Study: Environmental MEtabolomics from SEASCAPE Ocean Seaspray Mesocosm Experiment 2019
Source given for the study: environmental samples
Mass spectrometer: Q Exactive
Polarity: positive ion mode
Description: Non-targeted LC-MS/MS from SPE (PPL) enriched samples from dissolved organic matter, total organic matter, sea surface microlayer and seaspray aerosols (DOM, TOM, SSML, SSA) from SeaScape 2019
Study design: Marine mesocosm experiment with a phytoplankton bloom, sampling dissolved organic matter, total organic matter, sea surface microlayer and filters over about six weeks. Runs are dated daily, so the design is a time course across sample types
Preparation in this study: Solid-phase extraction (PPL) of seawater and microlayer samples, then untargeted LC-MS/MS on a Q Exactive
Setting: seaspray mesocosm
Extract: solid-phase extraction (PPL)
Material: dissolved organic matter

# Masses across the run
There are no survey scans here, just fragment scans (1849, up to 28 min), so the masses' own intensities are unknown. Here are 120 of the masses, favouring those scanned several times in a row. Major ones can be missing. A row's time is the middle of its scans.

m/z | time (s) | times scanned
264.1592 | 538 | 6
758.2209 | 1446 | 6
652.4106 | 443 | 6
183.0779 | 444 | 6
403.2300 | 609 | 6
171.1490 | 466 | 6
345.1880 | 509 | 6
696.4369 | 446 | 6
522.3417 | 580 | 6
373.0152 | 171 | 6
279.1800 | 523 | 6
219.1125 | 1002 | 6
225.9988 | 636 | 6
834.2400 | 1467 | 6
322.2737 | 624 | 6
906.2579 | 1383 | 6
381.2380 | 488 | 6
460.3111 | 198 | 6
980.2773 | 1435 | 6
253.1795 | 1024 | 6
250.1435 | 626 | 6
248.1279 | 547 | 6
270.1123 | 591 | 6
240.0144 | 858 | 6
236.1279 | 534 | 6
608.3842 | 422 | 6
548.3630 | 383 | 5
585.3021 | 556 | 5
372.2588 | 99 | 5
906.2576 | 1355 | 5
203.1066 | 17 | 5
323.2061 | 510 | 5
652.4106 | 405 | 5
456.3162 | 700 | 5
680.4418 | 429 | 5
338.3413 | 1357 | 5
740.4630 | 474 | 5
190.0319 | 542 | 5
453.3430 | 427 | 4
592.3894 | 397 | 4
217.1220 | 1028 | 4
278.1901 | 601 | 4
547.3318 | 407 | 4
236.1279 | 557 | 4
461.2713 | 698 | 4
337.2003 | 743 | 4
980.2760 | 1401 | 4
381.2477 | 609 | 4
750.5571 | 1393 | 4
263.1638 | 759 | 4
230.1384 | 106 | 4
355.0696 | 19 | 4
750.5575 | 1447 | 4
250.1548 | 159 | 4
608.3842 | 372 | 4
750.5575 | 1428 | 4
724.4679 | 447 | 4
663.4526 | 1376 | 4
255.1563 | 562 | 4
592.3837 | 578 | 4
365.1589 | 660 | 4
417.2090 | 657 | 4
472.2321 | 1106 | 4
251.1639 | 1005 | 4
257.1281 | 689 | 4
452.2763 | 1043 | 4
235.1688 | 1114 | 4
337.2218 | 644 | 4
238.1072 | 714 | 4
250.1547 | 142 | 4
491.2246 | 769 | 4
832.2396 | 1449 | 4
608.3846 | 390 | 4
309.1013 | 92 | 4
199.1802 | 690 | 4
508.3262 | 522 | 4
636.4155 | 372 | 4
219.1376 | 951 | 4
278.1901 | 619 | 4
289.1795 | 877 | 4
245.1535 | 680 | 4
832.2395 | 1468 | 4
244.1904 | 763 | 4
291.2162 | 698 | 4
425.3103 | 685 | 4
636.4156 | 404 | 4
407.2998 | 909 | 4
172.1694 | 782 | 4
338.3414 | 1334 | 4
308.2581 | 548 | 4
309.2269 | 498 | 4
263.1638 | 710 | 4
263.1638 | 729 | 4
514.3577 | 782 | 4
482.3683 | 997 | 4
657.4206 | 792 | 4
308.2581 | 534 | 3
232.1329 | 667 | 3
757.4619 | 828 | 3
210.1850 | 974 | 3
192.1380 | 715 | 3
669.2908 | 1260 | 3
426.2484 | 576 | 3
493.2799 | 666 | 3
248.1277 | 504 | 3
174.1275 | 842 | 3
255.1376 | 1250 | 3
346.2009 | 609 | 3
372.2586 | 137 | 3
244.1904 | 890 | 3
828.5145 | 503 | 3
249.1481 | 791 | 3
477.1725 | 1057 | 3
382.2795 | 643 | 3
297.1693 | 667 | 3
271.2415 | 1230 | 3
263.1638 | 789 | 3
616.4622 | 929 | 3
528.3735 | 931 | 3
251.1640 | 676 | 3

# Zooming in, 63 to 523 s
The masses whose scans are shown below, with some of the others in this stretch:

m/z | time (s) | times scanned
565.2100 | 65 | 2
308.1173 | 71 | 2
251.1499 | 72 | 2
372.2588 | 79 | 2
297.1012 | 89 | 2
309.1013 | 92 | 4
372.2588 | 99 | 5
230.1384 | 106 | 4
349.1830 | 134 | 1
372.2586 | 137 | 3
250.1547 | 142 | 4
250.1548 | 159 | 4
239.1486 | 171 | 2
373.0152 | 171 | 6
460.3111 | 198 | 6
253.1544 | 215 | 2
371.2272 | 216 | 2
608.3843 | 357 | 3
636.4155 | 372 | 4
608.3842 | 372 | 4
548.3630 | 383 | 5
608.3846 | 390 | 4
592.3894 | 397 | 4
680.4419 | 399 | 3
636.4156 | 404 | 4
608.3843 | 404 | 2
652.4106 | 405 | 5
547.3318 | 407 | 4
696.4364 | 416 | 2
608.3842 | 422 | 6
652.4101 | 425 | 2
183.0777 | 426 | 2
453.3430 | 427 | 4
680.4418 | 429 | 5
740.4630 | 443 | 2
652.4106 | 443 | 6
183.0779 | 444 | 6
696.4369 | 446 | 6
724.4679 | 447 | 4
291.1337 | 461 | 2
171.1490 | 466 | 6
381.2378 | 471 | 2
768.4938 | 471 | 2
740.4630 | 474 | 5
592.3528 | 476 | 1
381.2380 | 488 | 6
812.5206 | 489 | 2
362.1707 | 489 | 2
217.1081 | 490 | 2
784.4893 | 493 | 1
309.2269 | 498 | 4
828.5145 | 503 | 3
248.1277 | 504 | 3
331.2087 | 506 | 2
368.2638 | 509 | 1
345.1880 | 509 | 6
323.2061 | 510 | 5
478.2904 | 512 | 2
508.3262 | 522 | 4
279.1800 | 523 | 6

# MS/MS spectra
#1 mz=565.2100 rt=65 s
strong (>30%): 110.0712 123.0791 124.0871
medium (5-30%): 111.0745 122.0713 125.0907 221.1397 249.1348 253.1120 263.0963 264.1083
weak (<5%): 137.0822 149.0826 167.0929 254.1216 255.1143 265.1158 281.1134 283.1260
Ion C27H27F2N8O4+; neutral C27H26F2N8O4, RDBE 18; structure open.
Assigned peaks: 264.1083 C11H14N5O3+; 110.0712 C5H8N3+

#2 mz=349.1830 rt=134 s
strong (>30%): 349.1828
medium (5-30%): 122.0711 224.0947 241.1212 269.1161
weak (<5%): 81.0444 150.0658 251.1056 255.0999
Ion formula C14H30NaO8+; adduct and structure open. This ion alone may not settle the call.

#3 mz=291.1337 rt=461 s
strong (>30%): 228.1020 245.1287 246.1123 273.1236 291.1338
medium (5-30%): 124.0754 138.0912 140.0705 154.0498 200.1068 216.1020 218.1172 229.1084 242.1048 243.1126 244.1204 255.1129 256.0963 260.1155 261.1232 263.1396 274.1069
C15H19N2O4+; most likely C15H18N2O4 as [M+H]+. No structure assigned. (p = 0.81).
Assigned peaks: 291.1338 C15H19N2O4+ precursor; 274.1069 C15H16NO4+ loss of NH3; 273.1236 C15H17N2O3+ loss of H2O; 261.1232 C14H17N2O3+ loss of CH2O; 260.1155 C14H16N2O3+•; 256.0963 C15H14NO3+ loss of H2O + NH3; 255.1129 C15H15N2O2+ loss of 2 H2O; 246.1123 C14H16NO3+ loss of CH3NO; 245.1287 C14H17N2O2+ loss of CH2O2; 244.1204 C14H16N2O2+•; 243.1126 C14H15N2O2+ loss of CH4O2; 242.1048 C14H14N2O2+•; 229.1084 C14H15NO2+•; 228.1020 C14H14NO2+ loss of CH5NO2; 218.1172 C13H16NO2+ loss of C2H3NO2; 216.1020 C13H14NO2+ loss of C2H5NO2; 200.1068 C13H14NO+ loss of C2H5NO3; 154.0498 C7H8NO3+; 140.0705 C7H10NO2+; 138.0912 C8H12NO+; 124.0754 C7H10NO+

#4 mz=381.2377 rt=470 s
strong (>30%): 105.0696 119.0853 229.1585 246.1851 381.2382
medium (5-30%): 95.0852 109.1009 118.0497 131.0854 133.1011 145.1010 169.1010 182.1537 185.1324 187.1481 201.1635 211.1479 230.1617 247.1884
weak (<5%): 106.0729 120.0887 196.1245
Best formula C20H32N2O5 as [M+H]+; not identified further.
Assigned peaks: 381.2382 C20H33N2O5+ precursor; 246.1851 C16H24NO+; 229.1585 C16H21O+; 201.1635 C15H21+; 187.1481 C14H19+; 185.1324 C14H17+; 182.1537 C11H20NO+; 169.1010 C13H13+; 145.1010 C11H13+; 133.1011 C10H13+; 131.0854 C10H11+; 119.0853 C9H11+; 118.0497 C4H8NO3+; 109.1009 C8H13+; 105.0696 C8H9+; 95.0852 C7H11+

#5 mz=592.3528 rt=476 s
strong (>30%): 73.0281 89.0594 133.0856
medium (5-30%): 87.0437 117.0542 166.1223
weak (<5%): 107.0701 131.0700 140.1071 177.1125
Ion formula C25H54NO14+; adduct and structure open. (p = 0.98).
Assigned peaks: 177.1125 C8H17O4+; 166.1223 C10H16NO+; 133.0856 C6H13O3+; 117.0542 C5H9O3+; 89.0594 C4H9O2+; 87.0437 C4H7O2+; 73.0281 C3H5O2+

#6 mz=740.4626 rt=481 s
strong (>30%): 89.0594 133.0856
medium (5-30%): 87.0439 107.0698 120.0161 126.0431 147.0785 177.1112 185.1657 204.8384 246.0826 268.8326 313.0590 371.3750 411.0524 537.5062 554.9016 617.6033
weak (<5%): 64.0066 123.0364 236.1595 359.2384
Likely HO-PEG16-OH, OCCOCCOCCOCCOCCOCCOCCOCCOCCOCCOCCOCCOCCOCCOCCOCCO (C32H66O17, [M+NH4]+). (p = 0.80).
Assigned peaks: 177.1112 C8H17O4+ (*CCOCCOCCOCCO); 133.0856 C6H13O3+ (*CCOCCOCCO); 107.0698 C4H11O3+ (*OCCOCCO); 89.0594 C4H9O2+ (*CCOCCO); 87.0439 C4H7O2+
Possible structures for C32H66O17 [M+NH4]+ (probability): HO-PEG16-OH, OCCOCCOCCOCCOCCOCCOCCOCCOCCOCCOCCOCCOCCOCCOCCOCCO 0.80; something else 0.20

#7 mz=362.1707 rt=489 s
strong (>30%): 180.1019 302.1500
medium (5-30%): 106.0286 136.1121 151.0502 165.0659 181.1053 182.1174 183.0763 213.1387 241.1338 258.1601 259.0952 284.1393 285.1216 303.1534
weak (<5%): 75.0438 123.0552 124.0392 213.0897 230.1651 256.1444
Best ion formula, uncertain: C18H24N3O5+. (p = 0.64).
Assigned peaks: 302.1500 C16H20N3O3+ loss of C2H4O2; 284.1393 C16H18N3O2+ loss of C2H6O3; 259.0952 C15H15O4+; 258.1601 C15H20N3O+; 256.1444 C15H18N3O+; 241.1338 C15H17N2O+; 230.1651 C14H20N3+; 213.1387 C14H17N2+; 213.0897 C14H13O2+; 183.0763 C8H11N2O3+; 182.1174 C10H16NO2+; 180.1019 C10H14NO2+; 165.0659 C8H9N2O2+; 151.0502 C7H7N2O2+; 136.1121 C9H14N+; 124.0392 C6H6NO2+; 123.0552 C6H7N2O+; 106.0286 C6H4NO+; 75.0438 C3H7O2+

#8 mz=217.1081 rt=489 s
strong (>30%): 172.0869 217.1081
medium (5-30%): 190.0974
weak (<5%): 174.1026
C11H13N4O+; most likely C11H12N4O as [M+H]+. No structure assigned. (p = 0.95).
Assigned peaks: 217.1081 C11H13N4O+ precursor; 190.0974 C10H12N3O+ loss of HCN; 172.0869 C10H10N3+ loss of CH3NO

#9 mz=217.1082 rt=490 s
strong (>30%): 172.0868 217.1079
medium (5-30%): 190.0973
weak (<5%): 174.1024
C11H13N4O+; most likely C11H12N4O as [M+H]+. No structure assigned. (p = 0.95).
Assigned peaks: 217.1079 C11H13N4O+ precursor; 190.0973 C10H12N3O+ loss of HCN; 172.0868 C10H10N3+ loss of CH3NO

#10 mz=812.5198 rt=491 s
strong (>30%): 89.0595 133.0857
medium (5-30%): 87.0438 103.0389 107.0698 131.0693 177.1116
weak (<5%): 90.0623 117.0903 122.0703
C36H78NO18+; most likely C36H74O18 as [M+NH4]+. No structure assigned. (p = 0.87).
Assigned peaks: 177.1116 C8H17O4+; 133.0857 C6H13O3+; 131.0693 C6H11O3+; 107.0698 C4H11O3+; 103.0389 C4H7O3+; 89.0595 C4H9O2+; 87.0438 C4H7O2+

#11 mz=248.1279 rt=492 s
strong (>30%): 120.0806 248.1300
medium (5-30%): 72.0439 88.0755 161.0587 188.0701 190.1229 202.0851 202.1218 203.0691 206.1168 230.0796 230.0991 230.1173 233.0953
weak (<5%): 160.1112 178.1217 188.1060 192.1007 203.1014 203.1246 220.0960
C14H18NO3+; most likely C14H17NO3 as [M+H]+. No structure assigned. (p = 0.90).
Assigned peaks: 248.1300 C14H18NO3+ precursor; 230.1173 C14H16NO2+ loss of H2O; 220.0960 C12H14NO3+ loss of C2H4; 206.1168 C12H16NO2+ loss of C2H2O; 203.0691 C12H11O3+ loss of C2H7N; 202.1218 C13H16NO+ loss of CH2O2; 202.0851 C12H12NO2+ loss of C2H6O; 192.1007 C11H14NO2+ loss of C3H4O; 190.1229 C12H16NO+ loss of C2H2O2; 188.1060 C12H14NO+ loss of C2H4O2; 188.0701 C11H10NO2+ loss of C3H8O; 178.1217 C11H16NO+ loss of C3H2O2; 161.0587 C10H9O2+ loss of C4H9NO; 160.1112 C11H14N+ loss of C3H4O3; 120.0806 C8H10N+; 88.0755 C4H10NO+; 72.0439 C3H6NO+
Possible structures for C14H17NO3 [M+H]+ (probability): 2-(3-methylbut-2-enoylamino)-3-phenylpropanoic acid, CC(C)=CC(=O)NC(Cc1ccccc1)C(=O)O 0.20; something else 0.80

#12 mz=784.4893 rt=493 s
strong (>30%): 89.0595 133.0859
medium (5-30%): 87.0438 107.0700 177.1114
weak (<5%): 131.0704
Likely HO-PEG17-OH, OCCOCCOCCOCCOCCOCCOCCOCCOCCOCCOCCOCCOCCOCCOCCOCCOCCO (C34H70O18, [M+NH4]+). (p = 0.87).
Assigned peaks: 177.1114 C8H17O4+ (*CCOCCOCCOCCO); 133.0859 C6H13O3+ (*CCOCCOCCO); 107.0700 C4H11O3+ (*OCCOCCO); 89.0595 C4H9O2+ (*CCOCCO); 87.0438 C4H7O2+
Possible structures for C34H70O18 [M+NH4]+ (probability): HO-PEG17-OH, OCCOCCOCCOCCOCCOCCOCCOCCOCCOCCOCCOCCOCCOCCOCCOCCOCCO 0.87; something else 0.13

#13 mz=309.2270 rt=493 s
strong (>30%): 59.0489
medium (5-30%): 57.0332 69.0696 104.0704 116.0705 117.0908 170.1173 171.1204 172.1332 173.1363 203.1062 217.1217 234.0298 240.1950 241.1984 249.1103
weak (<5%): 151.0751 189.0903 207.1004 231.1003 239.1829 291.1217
C15H33O6+; most likely C15H32O6 as [M+H]+. No structure assigned. (p = 0.95). Class: Organooxygen compounds.
Assigned peaks: 151.0751 C9H11O2+; 117.0908 C6H13O2+; 69.0696 C5H9+; 59.0489 C3H7O+; 57.0332 C3H5O+
Possible structures for C15H32O6 [M+H]+ (probability): PPG (5), CC(O)COC(C)COC(C)COC(C)COC(C)CO 0.29; something else 0.71

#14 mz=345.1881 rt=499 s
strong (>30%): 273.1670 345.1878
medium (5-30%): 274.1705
C15H30NaO7+; most likely C15H30O7 as [M+Na]+. No structure assigned. (p = 0.98).
Assigned peaks: 345.1878 C15H30NaO7+ precursor; 273.1670 C12H26NaO5+ loss of C3H4O2
Possible structures for C15H30O7 [M+Na]+ (probability): CC(O)COC(C)COC(C)COC(C)COCCC(=O)O 0.22; CC(O)COC(C)COC(C)COC(C)COC(C)C(=O)O (in silico) 0.12; CCCCOCCOCCOCCOCCOCCC(=O)O 0.07; something else 0.59

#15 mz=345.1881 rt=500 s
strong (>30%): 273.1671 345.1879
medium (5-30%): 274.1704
C15H30NaO7+; most likely C15H30O7 as [M+Na]+. No structure assigned. (p = 0.98).
Assigned peaks: 345.1879 C15H30NaO7+ precursor; 273.1671 C12H26NaO5+ loss of C3H4O2
Possible structures for C15H30O7 [M+Na]+ (probability): CC(O)COC(C)COC(C)COC(C)COCCC(=O)O 0.22; CC(O)COC(C)COC(C)COC(C)COC(C)C(=O)O (in silico) 0.12; CCCCOCCOCCOCCOCCOCCC(=O)O 0.07; something else 0.59

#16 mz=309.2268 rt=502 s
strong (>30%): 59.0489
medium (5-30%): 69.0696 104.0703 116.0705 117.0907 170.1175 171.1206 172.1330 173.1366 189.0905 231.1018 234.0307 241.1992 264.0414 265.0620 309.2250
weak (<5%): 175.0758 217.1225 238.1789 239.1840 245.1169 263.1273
C15H33O6+; most likely C15H32O6 as [M+H]+. No structure assigned. (p = 0.93).
Assigned peaks: 309.2250 C15H33O6+ precursor; 117.0907 C6H13O2+; 69.0696 C5H9+; 59.0489 C3H7O+

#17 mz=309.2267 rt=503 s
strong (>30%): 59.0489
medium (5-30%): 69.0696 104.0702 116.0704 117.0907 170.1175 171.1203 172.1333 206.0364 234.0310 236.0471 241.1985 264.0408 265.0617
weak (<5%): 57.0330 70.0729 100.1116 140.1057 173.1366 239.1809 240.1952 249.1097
C15H33O6+; most likely C15H32O6 as [M+H]+. No structure assigned. (p = 0.93).
Assigned peaks: 117.0907 C6H13O2+; 69.0696 C5H9+; 59.0489 C3H7O+; 57.0330 C3H5O+

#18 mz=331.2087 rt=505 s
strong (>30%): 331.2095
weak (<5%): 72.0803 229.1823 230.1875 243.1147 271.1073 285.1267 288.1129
Ion formula C15H32NaO6+; adduct and structure open. This ion alone may not settle the call.

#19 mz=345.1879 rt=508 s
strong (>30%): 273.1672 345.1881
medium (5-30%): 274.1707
C15H30NaO7+; most likely C15H30O7 as [M+Na]+. No structure assigned. (p = 0.98).
Assigned peaks: 345.1881 C15H30NaO7+ precursor; 273.1672 C12H26NaO5+ loss of C3H4O2
Possible structures for C15H30O7 [M+Na]+ (probability): CC(O)COC(C)COC(C)COC(C)COCCC(=O)O 0.22; CC(O)COC(C)COC(C)COC(C)COC(C)C(=O)O (in silico) 0.12; CCCCOCCOCCOCCOCCOCCC(=O)O 0.07; something else 0.59

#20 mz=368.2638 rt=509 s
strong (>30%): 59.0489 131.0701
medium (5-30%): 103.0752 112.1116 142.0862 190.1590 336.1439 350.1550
Best ion formula, uncertain: C17H38NO7+. (p = 0.66).
Assigned peaks: 190.1590 C13H20N+; 131.0701 C6H11O3+; 103.0752 C5H11O2+; 59.0489 C3H7O+

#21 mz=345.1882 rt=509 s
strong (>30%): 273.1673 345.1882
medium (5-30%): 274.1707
C15H30NaO7+; most likely C15H30O7 as [M+Na]+. No structure assigned. (p = 0.98).
Assigned peaks: 345.1882 C15H30NaO7+ precursor; 273.1673 C12H26NaO5+ loss of C3H4O2
Possible structures for C15H30O7 [M+Na]+ (probability): CC(O)COC(C)COC(C)COC(C)COCCC(=O)O 0.22; CC(O)COC(C)COC(C)COC(C)COC(C)C(=O)O (in silico) 0.12; CCCCOCCOCCOCCOCCOCCC(=O)O 0.07; something else 0.59

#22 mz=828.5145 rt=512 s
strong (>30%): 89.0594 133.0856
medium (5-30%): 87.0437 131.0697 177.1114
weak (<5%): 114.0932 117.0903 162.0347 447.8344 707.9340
Tentatively OCCOCCOCCOCCOCCOCCOCCOCCOCCOCCOCCOCCOCCOCCOCCOCCOCCOCCO (C36H74O19, [M+NH4]+). (p = 0.69).
Assigned peaks: 177.1114 C8H17O4+; 133.0856 C6H13O3+; 131.0697 C6H11O3+; 117.0903 C6H13O2+; 89.0594 C4H9O2+; 87.0437 C4H7O2+
Possible structures for C36H74O19 [M+NH4]+ (probability): OCCOCCOCCOCCOCCOCCOCCOCCOCCOCCOCCOCCOCCOCCOCCOCCOCCOCCO 0.69; something else 0.31

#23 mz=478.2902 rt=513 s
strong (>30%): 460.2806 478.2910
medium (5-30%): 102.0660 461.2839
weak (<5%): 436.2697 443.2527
C25H40N3O6+; most likely C25H39N3O6 as [M+H]+. No structure assigned. (p = 0.88).
Assigned peaks: 478.2910 C25H40N3O6+ precursor; 460.2806 C25H38N3O5+ loss of H2O; 443.2527 C25H35N2O5+ loss of H2O + NH3; 102.0660 C3H8N3O+

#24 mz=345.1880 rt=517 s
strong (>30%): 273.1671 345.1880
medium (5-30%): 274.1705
C15H30NaO7+; most likely C15H30O7 as [M+Na]+. No structure assigned. (p = 0.98).
Assigned peaks: 345.1880 C15H30NaO7+ precursor; 273.1671 C12H26NaO5+ loss of C3H4O2
Possible structures for C15H30O7 [M+Na]+ (probability): CC(O)COC(C)COC(C)COC(C)COCCC(=O)O 0.22; CC(O)COC(C)COC(C)COC(C)COC(C)C(=O)O (in silico) 0.12; CCCCOCCOCCOCCOCCOCCC(=O)O 0.07; something else 0.59

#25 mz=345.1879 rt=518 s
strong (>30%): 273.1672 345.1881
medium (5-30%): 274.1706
C15H30NaO7+; most likely C15H30O7 as [M+Na]+. No structure assigned. (p = 0.98).
Assigned peaks: 345.1881 C15H30NaO7+ precursor; 273.1672 C12H26NaO5+ loss of C3H4O2
Possible structures for C15H30O7 [M+Na]+ (probability): CC(O)COC(C)COC(C)COC(C)COCCC(=O)O 0.22; CC(O)COC(C)COC(C)COC(C)COC(C)C(=O)O (in silico) 0.12; CCCCOCCOCCOCCOCCOCCC(=O)O 0.07; something else 0.59

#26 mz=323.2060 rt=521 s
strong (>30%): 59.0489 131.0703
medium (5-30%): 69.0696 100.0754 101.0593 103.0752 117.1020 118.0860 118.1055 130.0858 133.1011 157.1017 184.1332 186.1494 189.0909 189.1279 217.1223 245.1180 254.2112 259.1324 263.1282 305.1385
This mass peaks at the same time as that of scan 14, and together they fit one molecule, C15H30O7, as [M+Na]+ there and [M+H]+ here. The ion is then C15H31O7+.
Assigned peaks: 189.1279 C13H17O+; 157.1017 C12H13+; 133.1011 C10H13+; 131.0703 C6H11O3+; 103.0752 C5H11O2+; 101.0593 C5H9O2+; 69.0696 C5H9+; 59.0489 C3H7O+

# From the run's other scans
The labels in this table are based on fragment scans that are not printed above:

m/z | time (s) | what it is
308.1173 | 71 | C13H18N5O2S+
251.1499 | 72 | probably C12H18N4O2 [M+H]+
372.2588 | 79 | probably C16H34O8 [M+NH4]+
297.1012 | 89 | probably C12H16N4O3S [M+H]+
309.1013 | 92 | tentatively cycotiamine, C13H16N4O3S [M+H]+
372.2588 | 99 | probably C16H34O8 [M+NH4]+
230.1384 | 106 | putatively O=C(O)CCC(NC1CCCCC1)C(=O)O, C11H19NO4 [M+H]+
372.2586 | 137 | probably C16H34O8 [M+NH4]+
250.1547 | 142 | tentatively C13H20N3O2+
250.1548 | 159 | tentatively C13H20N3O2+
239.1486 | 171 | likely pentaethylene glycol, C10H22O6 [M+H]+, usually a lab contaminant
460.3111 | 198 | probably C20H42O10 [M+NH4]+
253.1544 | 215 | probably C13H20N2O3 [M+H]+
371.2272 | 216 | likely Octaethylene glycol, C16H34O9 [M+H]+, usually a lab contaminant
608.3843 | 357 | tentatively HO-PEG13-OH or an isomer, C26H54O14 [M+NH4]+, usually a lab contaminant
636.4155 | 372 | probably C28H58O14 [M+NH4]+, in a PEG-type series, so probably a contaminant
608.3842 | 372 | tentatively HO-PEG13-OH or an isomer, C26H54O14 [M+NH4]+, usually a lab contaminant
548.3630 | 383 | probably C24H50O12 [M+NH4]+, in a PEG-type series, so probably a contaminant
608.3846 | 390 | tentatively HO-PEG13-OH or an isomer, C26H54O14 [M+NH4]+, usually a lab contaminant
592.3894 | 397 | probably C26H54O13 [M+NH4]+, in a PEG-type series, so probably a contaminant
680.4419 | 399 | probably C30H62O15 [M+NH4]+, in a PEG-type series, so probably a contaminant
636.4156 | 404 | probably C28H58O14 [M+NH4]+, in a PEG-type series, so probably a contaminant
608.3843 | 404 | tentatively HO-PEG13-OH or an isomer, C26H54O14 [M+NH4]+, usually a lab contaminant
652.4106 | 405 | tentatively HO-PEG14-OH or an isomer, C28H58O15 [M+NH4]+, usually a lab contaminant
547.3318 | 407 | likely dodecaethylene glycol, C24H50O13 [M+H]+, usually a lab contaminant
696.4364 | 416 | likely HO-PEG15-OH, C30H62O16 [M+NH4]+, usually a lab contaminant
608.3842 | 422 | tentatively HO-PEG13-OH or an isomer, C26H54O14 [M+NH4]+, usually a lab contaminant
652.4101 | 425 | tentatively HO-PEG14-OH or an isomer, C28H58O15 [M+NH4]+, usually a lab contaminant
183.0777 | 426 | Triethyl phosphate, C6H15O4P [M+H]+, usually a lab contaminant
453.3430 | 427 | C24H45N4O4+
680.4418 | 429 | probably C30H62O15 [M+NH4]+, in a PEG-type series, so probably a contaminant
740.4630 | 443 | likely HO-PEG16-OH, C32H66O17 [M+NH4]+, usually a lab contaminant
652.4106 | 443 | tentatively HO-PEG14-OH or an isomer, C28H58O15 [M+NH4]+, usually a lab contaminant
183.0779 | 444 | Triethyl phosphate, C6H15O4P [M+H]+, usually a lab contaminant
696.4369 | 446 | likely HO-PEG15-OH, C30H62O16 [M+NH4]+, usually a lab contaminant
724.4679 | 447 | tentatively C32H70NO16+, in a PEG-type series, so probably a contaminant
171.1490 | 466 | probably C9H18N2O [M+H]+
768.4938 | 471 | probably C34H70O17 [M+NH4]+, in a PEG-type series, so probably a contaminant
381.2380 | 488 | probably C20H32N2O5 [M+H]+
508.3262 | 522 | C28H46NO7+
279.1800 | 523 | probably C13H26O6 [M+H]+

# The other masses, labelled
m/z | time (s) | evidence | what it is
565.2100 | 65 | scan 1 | C27H27F2N8O4+
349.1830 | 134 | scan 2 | probably C14H30NaO8+
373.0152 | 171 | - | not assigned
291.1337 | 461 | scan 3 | probably C15H18N2O4 [M+H]+
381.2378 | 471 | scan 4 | probably C20H32N2O5 [M+H]+
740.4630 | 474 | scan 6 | likely HO-PEG16-OH, C32H66O17 [M+NH4]+, usually a lab contaminant
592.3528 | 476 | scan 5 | C25H54NO14+
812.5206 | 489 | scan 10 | probably C36H74O18 [M+NH4]+, in a PEG-type series, so probably a contaminant
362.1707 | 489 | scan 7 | tentatively C18H24N3O5+
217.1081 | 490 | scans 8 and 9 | probably C11H12N4O [M+H]+
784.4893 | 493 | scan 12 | likely HO-PEG17-OH, C34H70O18 [M+NH4]+, usually a lab contaminant
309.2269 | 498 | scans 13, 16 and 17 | probably C15H32O6 [M+H]+
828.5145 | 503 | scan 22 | tentatively OCCOCCOCCOCCOCCOCCOCCOCCOCCOCCOCCOCCOCCOCCOCCOCCOCCOCCO, C36H74O19 [M+NH4]+, usually a lab contaminant
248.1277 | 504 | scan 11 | probably C14H17NO3 [M+H]+
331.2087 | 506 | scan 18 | probably C15H32NaO6+
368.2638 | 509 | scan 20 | tentatively C17H38NO7+
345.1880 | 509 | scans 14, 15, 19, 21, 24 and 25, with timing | probably [M+Na]+ of the molecule that gives 323.2061 (C15H30O7)
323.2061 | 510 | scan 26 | probably C15H30O7 [M+H]+
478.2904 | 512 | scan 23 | probably C25H39N3O6 [M+H]+

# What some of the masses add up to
- At 510 s, 2 masses probably come from one molecule, C15H30O7: 323.2061 [M+H]+ and 345.1880 [M+Na]+.